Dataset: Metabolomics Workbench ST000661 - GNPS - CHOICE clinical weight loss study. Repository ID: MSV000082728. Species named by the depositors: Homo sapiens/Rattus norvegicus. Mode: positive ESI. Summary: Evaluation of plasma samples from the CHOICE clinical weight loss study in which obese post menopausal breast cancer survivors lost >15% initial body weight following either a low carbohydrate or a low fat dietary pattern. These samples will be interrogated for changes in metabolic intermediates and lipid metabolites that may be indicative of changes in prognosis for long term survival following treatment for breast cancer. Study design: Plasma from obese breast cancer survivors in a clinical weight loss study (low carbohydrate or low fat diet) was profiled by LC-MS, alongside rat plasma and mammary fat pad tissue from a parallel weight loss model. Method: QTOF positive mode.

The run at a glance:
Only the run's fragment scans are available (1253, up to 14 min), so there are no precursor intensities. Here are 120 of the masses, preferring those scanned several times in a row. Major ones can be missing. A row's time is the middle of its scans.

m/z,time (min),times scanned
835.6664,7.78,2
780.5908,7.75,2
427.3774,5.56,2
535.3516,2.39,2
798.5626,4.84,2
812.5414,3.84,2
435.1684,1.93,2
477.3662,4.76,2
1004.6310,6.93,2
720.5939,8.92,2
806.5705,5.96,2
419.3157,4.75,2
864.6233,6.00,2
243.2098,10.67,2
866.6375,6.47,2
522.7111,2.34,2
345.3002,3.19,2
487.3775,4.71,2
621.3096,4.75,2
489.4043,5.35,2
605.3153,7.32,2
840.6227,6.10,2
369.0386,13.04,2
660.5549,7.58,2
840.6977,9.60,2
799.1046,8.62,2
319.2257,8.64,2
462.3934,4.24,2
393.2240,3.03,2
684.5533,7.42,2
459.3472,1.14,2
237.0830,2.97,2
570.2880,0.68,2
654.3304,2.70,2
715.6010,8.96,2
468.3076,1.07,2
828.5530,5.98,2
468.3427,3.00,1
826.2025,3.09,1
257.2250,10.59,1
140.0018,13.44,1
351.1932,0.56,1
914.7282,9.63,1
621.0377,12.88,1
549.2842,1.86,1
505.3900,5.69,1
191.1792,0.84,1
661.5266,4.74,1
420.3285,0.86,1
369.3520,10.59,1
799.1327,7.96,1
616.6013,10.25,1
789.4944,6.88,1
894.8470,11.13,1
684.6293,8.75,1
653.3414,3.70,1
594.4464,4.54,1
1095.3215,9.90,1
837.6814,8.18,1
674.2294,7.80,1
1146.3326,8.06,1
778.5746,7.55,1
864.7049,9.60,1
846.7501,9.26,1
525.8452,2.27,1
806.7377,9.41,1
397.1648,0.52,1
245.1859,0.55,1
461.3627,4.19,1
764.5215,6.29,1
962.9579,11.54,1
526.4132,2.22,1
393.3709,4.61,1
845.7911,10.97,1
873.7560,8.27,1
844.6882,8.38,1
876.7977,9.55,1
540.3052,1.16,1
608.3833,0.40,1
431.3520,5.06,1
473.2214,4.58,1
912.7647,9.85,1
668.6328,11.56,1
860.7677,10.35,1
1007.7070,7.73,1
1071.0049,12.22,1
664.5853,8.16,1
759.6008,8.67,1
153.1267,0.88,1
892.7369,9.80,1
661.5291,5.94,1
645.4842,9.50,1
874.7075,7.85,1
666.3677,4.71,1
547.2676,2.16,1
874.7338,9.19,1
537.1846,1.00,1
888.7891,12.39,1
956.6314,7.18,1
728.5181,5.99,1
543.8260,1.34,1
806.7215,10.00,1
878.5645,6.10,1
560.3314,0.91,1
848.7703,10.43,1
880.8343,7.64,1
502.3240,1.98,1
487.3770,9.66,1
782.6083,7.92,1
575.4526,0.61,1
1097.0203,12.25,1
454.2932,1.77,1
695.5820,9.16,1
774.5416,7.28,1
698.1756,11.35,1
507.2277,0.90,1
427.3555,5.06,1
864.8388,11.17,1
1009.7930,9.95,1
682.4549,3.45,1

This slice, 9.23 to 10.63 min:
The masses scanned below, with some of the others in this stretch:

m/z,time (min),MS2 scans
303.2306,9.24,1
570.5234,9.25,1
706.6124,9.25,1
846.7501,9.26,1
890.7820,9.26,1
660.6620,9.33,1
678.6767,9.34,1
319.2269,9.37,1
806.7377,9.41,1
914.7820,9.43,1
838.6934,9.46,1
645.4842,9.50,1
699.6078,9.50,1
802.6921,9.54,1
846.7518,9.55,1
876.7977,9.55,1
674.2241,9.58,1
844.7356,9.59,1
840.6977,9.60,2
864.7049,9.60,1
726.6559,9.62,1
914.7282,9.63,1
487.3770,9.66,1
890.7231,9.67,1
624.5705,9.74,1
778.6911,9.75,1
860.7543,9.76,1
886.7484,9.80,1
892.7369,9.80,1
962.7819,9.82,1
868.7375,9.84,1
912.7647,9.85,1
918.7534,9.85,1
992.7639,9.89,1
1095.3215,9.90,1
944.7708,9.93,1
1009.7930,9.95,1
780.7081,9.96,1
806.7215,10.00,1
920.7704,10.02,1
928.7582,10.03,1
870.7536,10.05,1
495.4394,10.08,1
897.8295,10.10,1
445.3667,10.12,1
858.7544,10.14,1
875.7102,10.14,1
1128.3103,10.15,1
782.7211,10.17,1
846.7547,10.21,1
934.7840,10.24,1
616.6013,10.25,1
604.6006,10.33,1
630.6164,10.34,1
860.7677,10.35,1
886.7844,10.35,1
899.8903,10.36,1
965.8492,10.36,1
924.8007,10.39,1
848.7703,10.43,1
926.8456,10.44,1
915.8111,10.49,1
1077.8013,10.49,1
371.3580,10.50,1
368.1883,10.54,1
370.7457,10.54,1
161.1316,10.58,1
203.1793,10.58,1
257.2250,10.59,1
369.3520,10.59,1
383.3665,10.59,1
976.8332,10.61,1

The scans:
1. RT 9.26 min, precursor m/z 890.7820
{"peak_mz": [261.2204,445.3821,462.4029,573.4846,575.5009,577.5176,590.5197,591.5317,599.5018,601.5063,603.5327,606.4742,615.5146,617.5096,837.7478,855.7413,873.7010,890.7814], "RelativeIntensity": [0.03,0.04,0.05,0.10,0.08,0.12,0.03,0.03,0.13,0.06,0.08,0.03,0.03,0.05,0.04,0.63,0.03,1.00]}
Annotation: C55H104NO7+; most likely C55H100O7 as [M+NH4]+. No structure assigned. Likely class: Glycerolipids.
Assigned peaks:
  261.2204 = C18H29O+
  445.3821 = C33H49+
  573.4846 = C37H65O4+
  575.5009 = C37H67O4+
  577.5176 = C37H69O4+
  591.5317 = C38H71O4+
  601.5063 = C35H69O7+
  603.5327 = C39H71O4+
  606.4742 = C36H64NO6+
  855.7413 = C55H99O6+ loss of H2O + NH3
  890.7814 = precursor

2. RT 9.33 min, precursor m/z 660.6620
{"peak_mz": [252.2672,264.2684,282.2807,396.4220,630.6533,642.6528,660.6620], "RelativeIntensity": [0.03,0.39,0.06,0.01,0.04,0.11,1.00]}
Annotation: Ion formula C44H86NO2+; adduct and structure open. Likely class: Sphingolipids.
Assigned peaks:
  252.2672 = C17H34N+
  264.2684 = C18H34N+
  282.2807 = C18H36NO+
  630.6533 = C43H84NO+ loss of CH2O
  642.6528 = C44H84NO+ loss of H2O
  660.6620 = precursor

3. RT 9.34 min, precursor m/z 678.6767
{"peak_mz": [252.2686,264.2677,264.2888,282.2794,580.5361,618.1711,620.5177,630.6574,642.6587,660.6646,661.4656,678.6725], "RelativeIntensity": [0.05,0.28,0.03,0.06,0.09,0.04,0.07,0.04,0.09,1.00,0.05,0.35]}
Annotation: A weak lead: Cer 44:1;O2, C44H87NO3, [M+H]+.
Assigned peaks:
  252.2686 = C17H34N+
  264.2677 = C18H34N+
  282.2794 = C18H36NO+
  630.6574 = C43H84NO+ loss of CH4O2
  642.6587 = C44H84NO+ loss of 2 H2O
  660.6646 = C44H86NO2+ loss of H2O
  678.6725 = precursor

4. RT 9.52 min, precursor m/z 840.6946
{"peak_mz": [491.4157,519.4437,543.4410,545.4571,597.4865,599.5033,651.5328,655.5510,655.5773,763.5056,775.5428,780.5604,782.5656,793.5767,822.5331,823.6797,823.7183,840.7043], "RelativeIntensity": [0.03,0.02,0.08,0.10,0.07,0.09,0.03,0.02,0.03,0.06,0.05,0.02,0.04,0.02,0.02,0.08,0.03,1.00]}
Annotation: Tentative composition C53H92NO6+. The selected precursor is its M+2 isotope peak.

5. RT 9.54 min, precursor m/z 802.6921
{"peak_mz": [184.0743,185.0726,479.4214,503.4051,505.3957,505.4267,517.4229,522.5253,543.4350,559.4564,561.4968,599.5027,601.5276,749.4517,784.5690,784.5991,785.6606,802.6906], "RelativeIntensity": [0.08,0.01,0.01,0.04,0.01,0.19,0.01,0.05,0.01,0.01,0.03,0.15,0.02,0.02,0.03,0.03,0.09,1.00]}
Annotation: Level 4: C50H92NO6+.
Assigned peaks:
  505.4267 = C32H57O4+
  517.4229 = C33H57O4+
  522.5253 = C34H68NO2+
  599.5027 = C39H67O4+
  802.6906 = precursor

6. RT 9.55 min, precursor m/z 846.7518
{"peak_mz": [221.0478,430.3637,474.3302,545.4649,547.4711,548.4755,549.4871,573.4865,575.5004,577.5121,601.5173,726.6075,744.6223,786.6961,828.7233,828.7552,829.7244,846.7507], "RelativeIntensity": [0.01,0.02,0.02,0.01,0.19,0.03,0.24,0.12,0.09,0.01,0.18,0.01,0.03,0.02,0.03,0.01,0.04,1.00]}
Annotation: triacylglycerol; TG 50:3; C53H96O6; [M+NH4]+.
Assigned peaks:
  547.4711 = C35H63O4+
  549.4871 = C35H65O4+
  573.4865 = C37H65O4+
  575.5004 = C37H67O4+
  601.5173 = C39H69O4+
  744.6223 = C47H84O6+•
  786.6961 = C50H92NO5+ loss of C3H8O
  828.7233 = C53H96O6+•
  829.7244 = C53H97O6+ loss of NH3
  846.7507 = precursor

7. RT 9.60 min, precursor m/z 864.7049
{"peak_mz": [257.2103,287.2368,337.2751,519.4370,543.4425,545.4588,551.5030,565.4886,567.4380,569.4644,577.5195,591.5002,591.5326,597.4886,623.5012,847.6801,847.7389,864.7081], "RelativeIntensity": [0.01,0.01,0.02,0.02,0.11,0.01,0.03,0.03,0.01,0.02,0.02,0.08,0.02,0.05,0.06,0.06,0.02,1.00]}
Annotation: Ion formula C55H94NO6+; adduct and structure open. Likely class: Glycerolipids.
Assigned peaks:
  257.2103 = C15H29O3+
  287.2368 = C20H31O+
  337.2751 = C21H37O3+
  543.4425 = C35H59O4+
  545.4588 = C35H61O4+
  551.5030 = C35H67O4+
  565.4886 = C38H63NO2+•
  567.4380 = C37H59O4+
  577.5195 = C37H69O4+
  591.5002 = C37H67O5+
  591.5326 = C38H71O4+
  597.4886 = C39H65O4+
  623.5012 = C41H67O4+
  847.6801 = C55H91O6+ loss of NH3
  864.7081 = precursor

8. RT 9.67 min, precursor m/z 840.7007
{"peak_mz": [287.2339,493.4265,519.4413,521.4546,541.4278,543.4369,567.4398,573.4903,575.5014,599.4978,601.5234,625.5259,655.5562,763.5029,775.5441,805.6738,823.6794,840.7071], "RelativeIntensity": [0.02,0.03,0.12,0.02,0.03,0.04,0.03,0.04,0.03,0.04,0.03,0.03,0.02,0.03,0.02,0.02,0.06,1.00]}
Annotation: Ion formula C53H94NO6+; adduct and structure open.
Assigned peaks:
  493.4265 = C31H57O4+
  519.4413 = C33H59O4+
  521.4546 = C33H61O4+
  541.4278 = C35H57O4+
  567.4398 = C37H59O4+
  573.4903 = C37H65O4+
  575.5014 = C37H67O4+
  655.5562 = C42H73NO4+•
  805.6738 = C53H89O5+ loss of H2O + NH3
  823.6794 = C53H91O6+ loss of NH3
  840.7071 = precursor

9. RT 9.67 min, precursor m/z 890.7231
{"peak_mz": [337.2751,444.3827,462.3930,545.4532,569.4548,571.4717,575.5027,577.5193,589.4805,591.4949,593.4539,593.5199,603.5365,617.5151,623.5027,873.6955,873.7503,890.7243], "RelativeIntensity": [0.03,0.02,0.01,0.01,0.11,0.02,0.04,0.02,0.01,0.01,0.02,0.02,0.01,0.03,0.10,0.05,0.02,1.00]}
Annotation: Level 3: TG 54:9 | C57H92O6 | [M+NH4]+. Sum composition; the individual chains are not resolved.
Assigned peaks:
  337.2751 = C21H37O3+
  444.3827 = C29H50NO2+
  462.3930 = C29H52NO3+
  545.4532 = C35H61O4+
  569.4548 = C37H61O4+
  571.4717 = C37H63O4+
  575.5027 = C37H67O4+
  577.5193 = C37H69O4+
  589.4805 = C37H65O5+
  591.4949 = C37H67O5+
  593.4539 = C39H61O4+
  593.5199 = C40H67NO2+•
  603.5365 = C39H71O4+
  617.5151 = C39H69O5+
  623.5027 = C41H67O4+
  873.6955 = C57H93O6+ loss of NH3
  890.7243 = precursor

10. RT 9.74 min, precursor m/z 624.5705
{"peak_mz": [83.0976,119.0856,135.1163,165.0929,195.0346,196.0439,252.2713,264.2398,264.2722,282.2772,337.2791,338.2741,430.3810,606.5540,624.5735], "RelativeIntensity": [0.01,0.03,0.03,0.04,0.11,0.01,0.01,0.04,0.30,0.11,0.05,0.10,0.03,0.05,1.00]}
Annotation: Tentative composition C42H74NO2+.

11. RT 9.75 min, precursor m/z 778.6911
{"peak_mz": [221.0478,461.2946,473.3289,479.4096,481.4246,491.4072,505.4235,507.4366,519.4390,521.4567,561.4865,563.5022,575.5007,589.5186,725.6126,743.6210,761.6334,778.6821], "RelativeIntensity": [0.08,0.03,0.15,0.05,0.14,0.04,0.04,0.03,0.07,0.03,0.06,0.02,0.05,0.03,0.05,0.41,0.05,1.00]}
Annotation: Formula only (level 4): ion C48H92NO6+; adduct uncertain.
Assigned peaks:
  479.4096 = C30H55O4+
  481.4246 = C30H57O4+
  491.4072 = C31H55O4+
  505.4235 = C32H57O4+
  519.4390 = C33H59O4+
  521.4567 = C33H61O4+
  561.4865 = C36H65O4+
  563.5022 = C36H67O4+
  575.5007 = C37H67O4+
  589.5186 = C38H69O4+ loss of C10H23NO2

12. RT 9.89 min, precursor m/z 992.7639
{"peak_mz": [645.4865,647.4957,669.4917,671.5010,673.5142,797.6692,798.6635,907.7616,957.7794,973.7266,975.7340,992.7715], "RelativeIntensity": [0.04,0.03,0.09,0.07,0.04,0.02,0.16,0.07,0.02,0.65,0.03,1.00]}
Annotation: Tentative composition C65H102NO6+. A better scan would help confirm this.

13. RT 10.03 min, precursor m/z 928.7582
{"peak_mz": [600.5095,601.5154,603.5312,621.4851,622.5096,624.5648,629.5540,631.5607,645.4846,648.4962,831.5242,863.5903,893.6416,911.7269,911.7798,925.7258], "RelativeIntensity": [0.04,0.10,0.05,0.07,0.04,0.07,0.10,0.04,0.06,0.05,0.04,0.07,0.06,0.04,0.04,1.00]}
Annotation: Tentative composition C57H102NO8+. This spectrum alone may not be enough to confirm it.

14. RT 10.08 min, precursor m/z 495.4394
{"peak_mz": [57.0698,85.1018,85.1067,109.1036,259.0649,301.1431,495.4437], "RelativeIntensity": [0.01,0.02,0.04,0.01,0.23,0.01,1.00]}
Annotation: Low-mass fragments fit 85.1018 C6H13+, 57.0698 C4H9+.

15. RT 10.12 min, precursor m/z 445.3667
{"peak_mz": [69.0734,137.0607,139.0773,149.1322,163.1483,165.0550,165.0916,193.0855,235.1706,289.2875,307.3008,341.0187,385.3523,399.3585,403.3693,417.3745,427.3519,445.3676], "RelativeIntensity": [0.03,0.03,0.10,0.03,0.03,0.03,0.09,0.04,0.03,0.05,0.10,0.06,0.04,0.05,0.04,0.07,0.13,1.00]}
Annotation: Ion formula C29H49O3+; adduct and structure open.

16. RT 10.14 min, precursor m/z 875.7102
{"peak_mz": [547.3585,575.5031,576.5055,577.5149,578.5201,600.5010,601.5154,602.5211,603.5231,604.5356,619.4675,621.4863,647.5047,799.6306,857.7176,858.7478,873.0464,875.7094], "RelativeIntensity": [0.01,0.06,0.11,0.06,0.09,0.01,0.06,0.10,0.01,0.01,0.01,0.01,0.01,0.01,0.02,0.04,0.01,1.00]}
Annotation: Tentative composition C55H96NaO6+.
Assigned peaks:
  577.5149 = C35H70NaO4+
  601.5154 = C37H70NaO4+
  619.4675 = C39H64NaO4+
  647.5047 = C41H68NaO4+
  875.7094 = precursor

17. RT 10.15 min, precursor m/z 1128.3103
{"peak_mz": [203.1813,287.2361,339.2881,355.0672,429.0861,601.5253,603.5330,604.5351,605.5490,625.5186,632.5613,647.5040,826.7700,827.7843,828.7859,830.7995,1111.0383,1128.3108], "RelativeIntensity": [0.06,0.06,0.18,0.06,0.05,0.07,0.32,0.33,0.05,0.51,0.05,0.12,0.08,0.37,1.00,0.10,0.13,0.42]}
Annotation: Likely siloxane background ion. A better scan would help confirm this.

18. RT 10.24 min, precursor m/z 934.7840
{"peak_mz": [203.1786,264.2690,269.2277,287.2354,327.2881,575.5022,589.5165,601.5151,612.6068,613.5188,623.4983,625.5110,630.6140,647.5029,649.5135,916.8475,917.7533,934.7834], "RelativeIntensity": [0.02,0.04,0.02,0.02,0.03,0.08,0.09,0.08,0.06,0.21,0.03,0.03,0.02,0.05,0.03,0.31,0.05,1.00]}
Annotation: [M+NH4]+ of TG 57:8, C60H100O6 (rule-based lipid annotation).
Assigned peaks:
  203.1786 = C15H23+
  264.2690 = C18H34N+
  269.2277 = C20H29+
  287.2354 = C20H31O+
  327.2881 = C20H39O3+
  575.5022 = C37H67O4+
  589.5165 = C38H69O4+
  612.6068 = C42H78NO+
  613.5188 = C40H69O4+
  647.5029 = C43H67O4+
  934.7834 = precursor

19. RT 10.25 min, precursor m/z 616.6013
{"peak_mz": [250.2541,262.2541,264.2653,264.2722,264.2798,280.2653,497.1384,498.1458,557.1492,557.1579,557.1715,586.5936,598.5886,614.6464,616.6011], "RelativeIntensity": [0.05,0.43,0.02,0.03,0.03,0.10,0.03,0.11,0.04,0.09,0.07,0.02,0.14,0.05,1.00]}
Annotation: C41H78NO2+; most likely C41H79NO3 as [M+H-H2O]+. No structure assigned.
Assigned peaks:
  250.2541 = C17H32N+
  262.2541 = C18H32N+
  280.2653 = C18H34NO+
  586.5936 = C40H76NO+ loss of CH2O
  598.5886 = C41H76NO+ loss of H2O
  616.6011 = precursor

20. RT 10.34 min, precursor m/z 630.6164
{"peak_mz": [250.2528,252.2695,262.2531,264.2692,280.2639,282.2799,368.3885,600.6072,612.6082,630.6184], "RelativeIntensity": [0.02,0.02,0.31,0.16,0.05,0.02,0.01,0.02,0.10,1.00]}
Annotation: Cer 42:2;O2, C42H81NO3, [M+H-H2O]+; ceramide by its class-specific fragments.
Assigned peaks:
  250.2528 = C17H32N+
  252.2695 = C17H34N+
  262.2531 = C18H32N+
  264.2692 = C18H34N+
  280.2639 = C18H34NO+
  282.2799 = C18H36NO+
  368.3885 = C24H50NO+
  600.6072 = C41H78NO+ loss of CH2O
  612.6082 = C42H78NO+ loss of H2O
  630.6184 = precursor

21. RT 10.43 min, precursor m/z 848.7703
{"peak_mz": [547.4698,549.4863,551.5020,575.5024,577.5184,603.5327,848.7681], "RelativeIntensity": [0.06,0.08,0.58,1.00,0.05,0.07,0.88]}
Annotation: Level 3: TG 50:2 | C53H98O6 | [M+NH4]+.
Assigned peaks:
  547.4698 = C35H63O4+
  549.4863 = C35H65O4+
  551.5020 = C35H67O4+
  575.5024 = C37H67O4+
  577.5184 = C37H69O4+
  603.5327 = C39H71O4+
  848.7681 = precursor

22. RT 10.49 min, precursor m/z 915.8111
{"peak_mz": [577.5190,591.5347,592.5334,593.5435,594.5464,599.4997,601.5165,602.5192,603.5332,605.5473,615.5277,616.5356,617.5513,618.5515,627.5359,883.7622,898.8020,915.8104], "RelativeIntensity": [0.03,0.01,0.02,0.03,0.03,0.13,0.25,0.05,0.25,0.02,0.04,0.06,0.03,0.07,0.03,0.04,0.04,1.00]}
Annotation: Tentative composition C57H107N2O6+. This ion alone may not settle the call.
Assigned peaks:
  577.5190 = C37H69O4+
  592.5334 = C37H70NO4+
  594.5464 = C37H72NO4+
  599.4997 = C34H67N2O6+
  615.5277 = C35H71N2O6+
  617.5513 = C40H73O4+
  627.5359 = C41H71O4+
  883.7622 = C56H101NO6+•
  915.8104 = precursor

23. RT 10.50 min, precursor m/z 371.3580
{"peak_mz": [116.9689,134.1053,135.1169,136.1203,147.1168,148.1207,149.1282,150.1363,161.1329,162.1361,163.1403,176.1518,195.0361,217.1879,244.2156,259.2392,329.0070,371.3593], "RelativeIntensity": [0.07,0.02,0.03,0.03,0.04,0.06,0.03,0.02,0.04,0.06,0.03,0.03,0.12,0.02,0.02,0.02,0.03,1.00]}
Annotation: Low-mass fragments fit 161.1329 C12H17+, 149.1282 C6H17N2O2+, 147.1168 C11H15+, 135.1169 C10H15+.

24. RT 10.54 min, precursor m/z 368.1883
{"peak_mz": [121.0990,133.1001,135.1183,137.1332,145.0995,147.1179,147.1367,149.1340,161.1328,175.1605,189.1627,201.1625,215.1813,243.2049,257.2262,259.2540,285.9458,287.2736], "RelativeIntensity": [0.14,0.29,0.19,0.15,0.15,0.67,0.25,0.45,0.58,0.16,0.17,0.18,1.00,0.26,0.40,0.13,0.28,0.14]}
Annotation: Tentative composition C19H30NO4S+. A better scan would help confirm this.

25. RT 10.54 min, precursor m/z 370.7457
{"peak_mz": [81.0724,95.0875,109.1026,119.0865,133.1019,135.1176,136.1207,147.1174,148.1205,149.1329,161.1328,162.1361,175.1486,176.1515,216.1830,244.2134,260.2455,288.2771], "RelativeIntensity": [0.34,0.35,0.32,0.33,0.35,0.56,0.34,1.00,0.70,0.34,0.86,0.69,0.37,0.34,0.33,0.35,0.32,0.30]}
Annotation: Low-mass fragments fit 161.1328 C12H17+, 149.1329 C11H17+, 147.1174 C11H15+, 135.1176 C10H15+, 133.1019 C10H13+, 119.0865 C9H11+.

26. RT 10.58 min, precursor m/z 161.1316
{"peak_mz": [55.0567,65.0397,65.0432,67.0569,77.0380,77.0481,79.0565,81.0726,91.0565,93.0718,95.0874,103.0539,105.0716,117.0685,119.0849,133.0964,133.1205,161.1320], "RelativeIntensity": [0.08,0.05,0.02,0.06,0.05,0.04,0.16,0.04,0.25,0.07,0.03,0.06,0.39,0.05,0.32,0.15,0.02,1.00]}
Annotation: Ion formula C12H17+; adduct and structure open. A better scan would help confirm this.

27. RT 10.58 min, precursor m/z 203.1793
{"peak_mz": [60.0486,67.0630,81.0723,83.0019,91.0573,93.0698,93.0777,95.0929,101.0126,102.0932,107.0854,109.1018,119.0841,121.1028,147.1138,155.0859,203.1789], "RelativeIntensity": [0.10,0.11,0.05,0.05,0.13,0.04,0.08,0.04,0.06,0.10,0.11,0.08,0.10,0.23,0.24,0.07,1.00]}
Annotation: Tentative composition C15H23+.

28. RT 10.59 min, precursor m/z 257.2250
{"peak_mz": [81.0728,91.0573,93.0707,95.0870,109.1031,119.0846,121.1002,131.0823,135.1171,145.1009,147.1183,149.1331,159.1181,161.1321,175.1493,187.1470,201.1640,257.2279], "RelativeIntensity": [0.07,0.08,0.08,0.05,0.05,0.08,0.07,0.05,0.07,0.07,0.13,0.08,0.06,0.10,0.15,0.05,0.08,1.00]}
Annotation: Tentative composition C19H29+. A better scan would help confirm this.

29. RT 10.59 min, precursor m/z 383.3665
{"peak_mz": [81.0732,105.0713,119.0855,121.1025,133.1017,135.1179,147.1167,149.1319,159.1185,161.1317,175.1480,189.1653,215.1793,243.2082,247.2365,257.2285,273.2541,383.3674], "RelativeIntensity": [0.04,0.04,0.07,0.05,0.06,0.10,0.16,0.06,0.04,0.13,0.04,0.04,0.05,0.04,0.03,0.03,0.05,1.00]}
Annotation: Ion formula C28H47+; adduct and structure open. Likely class: Steroids and steroid derivatives.
Assigned peaks:
  119.0855 = C9H11+
  133.1017 = C10H13+
  135.1179 = C10H15+
  147.1167 = C11H15+
  149.1319 = C11H17+
  161.1317 = C12H17+
  175.1480 = C13H19+
  215.1793 = C16H23+ loss of C12H24
  383.3674 = precursor

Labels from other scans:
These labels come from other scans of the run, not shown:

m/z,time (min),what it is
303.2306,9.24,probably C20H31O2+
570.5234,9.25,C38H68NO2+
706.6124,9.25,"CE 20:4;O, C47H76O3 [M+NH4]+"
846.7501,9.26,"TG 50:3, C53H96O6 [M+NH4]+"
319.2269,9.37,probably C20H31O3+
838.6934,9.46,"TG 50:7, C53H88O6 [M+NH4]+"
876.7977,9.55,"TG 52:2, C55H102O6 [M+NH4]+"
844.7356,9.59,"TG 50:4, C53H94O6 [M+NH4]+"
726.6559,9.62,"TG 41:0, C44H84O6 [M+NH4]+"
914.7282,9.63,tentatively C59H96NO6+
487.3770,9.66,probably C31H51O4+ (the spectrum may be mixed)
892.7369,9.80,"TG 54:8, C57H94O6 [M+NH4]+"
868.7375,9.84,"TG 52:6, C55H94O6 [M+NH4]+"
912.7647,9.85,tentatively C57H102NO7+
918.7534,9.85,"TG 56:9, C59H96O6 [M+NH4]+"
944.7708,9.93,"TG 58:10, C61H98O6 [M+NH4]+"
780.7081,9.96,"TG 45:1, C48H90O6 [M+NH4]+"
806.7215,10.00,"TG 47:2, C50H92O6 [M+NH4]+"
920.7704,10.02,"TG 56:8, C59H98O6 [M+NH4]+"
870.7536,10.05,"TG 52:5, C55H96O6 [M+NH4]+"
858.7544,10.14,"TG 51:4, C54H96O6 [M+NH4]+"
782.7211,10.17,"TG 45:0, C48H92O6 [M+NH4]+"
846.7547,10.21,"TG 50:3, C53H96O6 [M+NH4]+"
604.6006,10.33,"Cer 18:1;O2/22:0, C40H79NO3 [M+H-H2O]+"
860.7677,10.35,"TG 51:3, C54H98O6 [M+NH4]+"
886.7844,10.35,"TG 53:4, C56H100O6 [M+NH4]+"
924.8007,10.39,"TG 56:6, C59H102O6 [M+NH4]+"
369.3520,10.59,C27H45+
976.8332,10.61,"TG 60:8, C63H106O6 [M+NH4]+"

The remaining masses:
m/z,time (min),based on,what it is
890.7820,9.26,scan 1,probably C55H100O7 [M+NH4]+
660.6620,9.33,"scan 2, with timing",probably [M+H-H2O]+ of the molecule that gives 678.6767 (tentatively Cer 44:1;O2)
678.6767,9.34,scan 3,"tentatively Cer 44:1;O2, C44H87NO3 [M+H]+"
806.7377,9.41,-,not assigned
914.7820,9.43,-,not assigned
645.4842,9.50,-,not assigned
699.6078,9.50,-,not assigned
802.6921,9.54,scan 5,C50H92NO6+
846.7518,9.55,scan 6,"TG 50:3, C53H96O6 [M+NH4]+"
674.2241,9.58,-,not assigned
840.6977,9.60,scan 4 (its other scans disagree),perhaps an isotope peak of C53H92NO6+
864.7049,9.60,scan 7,C55H94NO6+
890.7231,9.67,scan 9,"TG 54:9, C57H92O6 [M+NH4]+"
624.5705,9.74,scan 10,tentatively C42H74NO2+
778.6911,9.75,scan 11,C48H92NO6+
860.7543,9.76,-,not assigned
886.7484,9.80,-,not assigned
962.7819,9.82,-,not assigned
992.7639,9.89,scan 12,tentatively C65H102NO6+
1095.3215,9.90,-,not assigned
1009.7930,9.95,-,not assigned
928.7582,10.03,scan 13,tentatively C57H102NO8+
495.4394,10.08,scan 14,not assigned
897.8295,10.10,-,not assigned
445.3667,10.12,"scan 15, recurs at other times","probably C29H49O3+ (perhaps background, or a peak's tail)"
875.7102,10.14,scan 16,tentatively C55H96NaO6+
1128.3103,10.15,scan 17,probably a siloxane background ion
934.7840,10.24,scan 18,"TG 57:8, C60H100O6 [M+NH4]+"
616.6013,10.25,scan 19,probably C41H79NO3 [M+H-H2O]+
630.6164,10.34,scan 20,"Cer 42:2;O2, C42H81NO3 [M+H-H2O]+"
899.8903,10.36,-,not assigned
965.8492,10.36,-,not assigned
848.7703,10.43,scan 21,"TG 50:2, C53H98O6 [M+NH4]+"
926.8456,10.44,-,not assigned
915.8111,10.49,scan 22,tentatively C57H107N2O6+
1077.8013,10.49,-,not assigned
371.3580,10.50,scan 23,not assigned
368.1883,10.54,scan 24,tentatively C19H30NO4S+
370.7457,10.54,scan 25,not assigned
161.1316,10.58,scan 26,probably C12H17+
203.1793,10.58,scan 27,tentatively C15H23+
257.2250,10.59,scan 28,tentatively C19H29+
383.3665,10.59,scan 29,C28H47+

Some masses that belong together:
- At 9.34 min, 2 masses probably come from one molecule, tentatively Cer 44:1;O2 (C44H87NO3): 678.6767 [M+H]+ and 660.6620 [M+H-H2O]+.